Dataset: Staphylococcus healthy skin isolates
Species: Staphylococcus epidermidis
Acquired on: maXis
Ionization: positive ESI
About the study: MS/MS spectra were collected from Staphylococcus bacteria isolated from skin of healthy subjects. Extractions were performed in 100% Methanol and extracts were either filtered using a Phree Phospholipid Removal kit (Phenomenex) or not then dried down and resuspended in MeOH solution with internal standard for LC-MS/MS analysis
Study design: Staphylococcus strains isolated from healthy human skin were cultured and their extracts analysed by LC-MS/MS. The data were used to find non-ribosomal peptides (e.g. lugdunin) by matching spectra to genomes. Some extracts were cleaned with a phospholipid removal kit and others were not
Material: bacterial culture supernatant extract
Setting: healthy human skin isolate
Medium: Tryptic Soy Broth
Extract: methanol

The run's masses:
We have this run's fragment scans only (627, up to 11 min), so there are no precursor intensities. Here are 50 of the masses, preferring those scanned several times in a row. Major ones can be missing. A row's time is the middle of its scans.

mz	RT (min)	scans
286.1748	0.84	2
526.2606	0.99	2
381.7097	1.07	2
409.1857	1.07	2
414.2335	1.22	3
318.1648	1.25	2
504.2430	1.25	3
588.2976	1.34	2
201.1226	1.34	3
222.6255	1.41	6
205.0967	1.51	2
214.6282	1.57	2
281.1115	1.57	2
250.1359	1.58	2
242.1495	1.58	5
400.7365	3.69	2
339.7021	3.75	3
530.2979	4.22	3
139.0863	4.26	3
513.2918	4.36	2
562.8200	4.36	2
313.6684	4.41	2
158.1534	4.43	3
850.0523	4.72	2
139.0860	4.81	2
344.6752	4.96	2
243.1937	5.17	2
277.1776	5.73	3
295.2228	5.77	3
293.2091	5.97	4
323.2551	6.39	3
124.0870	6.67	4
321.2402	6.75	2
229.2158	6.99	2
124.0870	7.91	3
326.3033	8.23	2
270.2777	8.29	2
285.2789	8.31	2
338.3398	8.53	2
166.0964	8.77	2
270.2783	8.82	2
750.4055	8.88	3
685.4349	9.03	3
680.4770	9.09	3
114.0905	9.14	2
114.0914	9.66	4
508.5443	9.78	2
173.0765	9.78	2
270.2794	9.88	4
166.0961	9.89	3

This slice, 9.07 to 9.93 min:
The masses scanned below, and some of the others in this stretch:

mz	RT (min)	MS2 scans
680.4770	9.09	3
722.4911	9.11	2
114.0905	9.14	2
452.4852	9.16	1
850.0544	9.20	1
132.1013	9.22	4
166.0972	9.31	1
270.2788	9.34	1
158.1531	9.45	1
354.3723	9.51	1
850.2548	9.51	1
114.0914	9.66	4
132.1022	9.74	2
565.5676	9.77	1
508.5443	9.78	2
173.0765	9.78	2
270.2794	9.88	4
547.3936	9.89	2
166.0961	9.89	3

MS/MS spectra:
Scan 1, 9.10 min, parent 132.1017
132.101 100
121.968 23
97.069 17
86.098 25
Ion C6H14NO2+, likely [M+H]+ of C6H13NO2; structure open.

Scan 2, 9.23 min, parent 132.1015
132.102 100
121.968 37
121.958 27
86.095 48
Ion C6H14NO2+, likely [M+H]+ of C6H13NO2; structure open.

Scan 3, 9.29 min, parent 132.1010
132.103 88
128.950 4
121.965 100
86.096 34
Ion C6H14NO2+, likely [M+H]+ of C6H13NO2; structure open.

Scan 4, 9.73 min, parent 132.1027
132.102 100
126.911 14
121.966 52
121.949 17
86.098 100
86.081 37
Best ion formula, uncertain: C6H14NO2+.

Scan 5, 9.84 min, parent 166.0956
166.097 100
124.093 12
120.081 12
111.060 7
Best ion formula, uncertain: C8H12N3O+. This scan alone may not settle the call.

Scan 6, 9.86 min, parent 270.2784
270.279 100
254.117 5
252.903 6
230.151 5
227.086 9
Best ion formula, uncertain: C17H36NO+. This scan alone may not settle the call.

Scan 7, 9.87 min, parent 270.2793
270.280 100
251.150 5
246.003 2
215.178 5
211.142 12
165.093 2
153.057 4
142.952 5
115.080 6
Best ion formula, uncertain: C17H36NO+. This scan alone may not settle the call.

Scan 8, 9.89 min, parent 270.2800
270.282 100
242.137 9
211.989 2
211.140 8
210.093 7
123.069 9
Best ion formula, uncertain: C17H36NO+. This scan alone may not settle the call.

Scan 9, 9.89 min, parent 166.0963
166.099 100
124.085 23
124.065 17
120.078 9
Ion formula C8H12N3O+; adduct and structure open. This scan alone may not settle the call.

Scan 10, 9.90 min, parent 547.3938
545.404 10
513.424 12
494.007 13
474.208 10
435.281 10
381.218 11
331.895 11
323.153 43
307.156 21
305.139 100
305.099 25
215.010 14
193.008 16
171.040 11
Ion C33H55O6+, likely [M+H]+ of C33H54O6; structure open. Some main peaks are unassigned, so the spectrum may be mixed.

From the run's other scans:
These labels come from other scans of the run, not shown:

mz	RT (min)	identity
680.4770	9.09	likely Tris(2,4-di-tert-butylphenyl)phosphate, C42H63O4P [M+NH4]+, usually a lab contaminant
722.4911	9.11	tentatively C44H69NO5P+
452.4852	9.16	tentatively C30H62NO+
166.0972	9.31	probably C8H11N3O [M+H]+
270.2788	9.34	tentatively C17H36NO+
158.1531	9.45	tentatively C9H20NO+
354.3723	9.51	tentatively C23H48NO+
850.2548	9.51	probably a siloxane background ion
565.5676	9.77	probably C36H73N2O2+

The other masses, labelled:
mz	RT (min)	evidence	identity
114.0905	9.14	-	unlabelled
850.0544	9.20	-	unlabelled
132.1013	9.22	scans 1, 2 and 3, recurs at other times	probably C6H13NO2 [M+H]+ (perhaps background, or a peak's tail)
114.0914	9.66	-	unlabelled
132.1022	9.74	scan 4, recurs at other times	tentatively C6H14NO2+ (perhaps background, or a peak's tail)
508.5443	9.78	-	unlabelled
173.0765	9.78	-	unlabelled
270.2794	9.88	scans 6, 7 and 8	tentatively C17H36NO+
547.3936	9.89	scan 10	probably C33H54O6 [M+H]+ (the spectrum may be mixed)
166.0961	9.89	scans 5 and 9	tentatively C8H12N3O+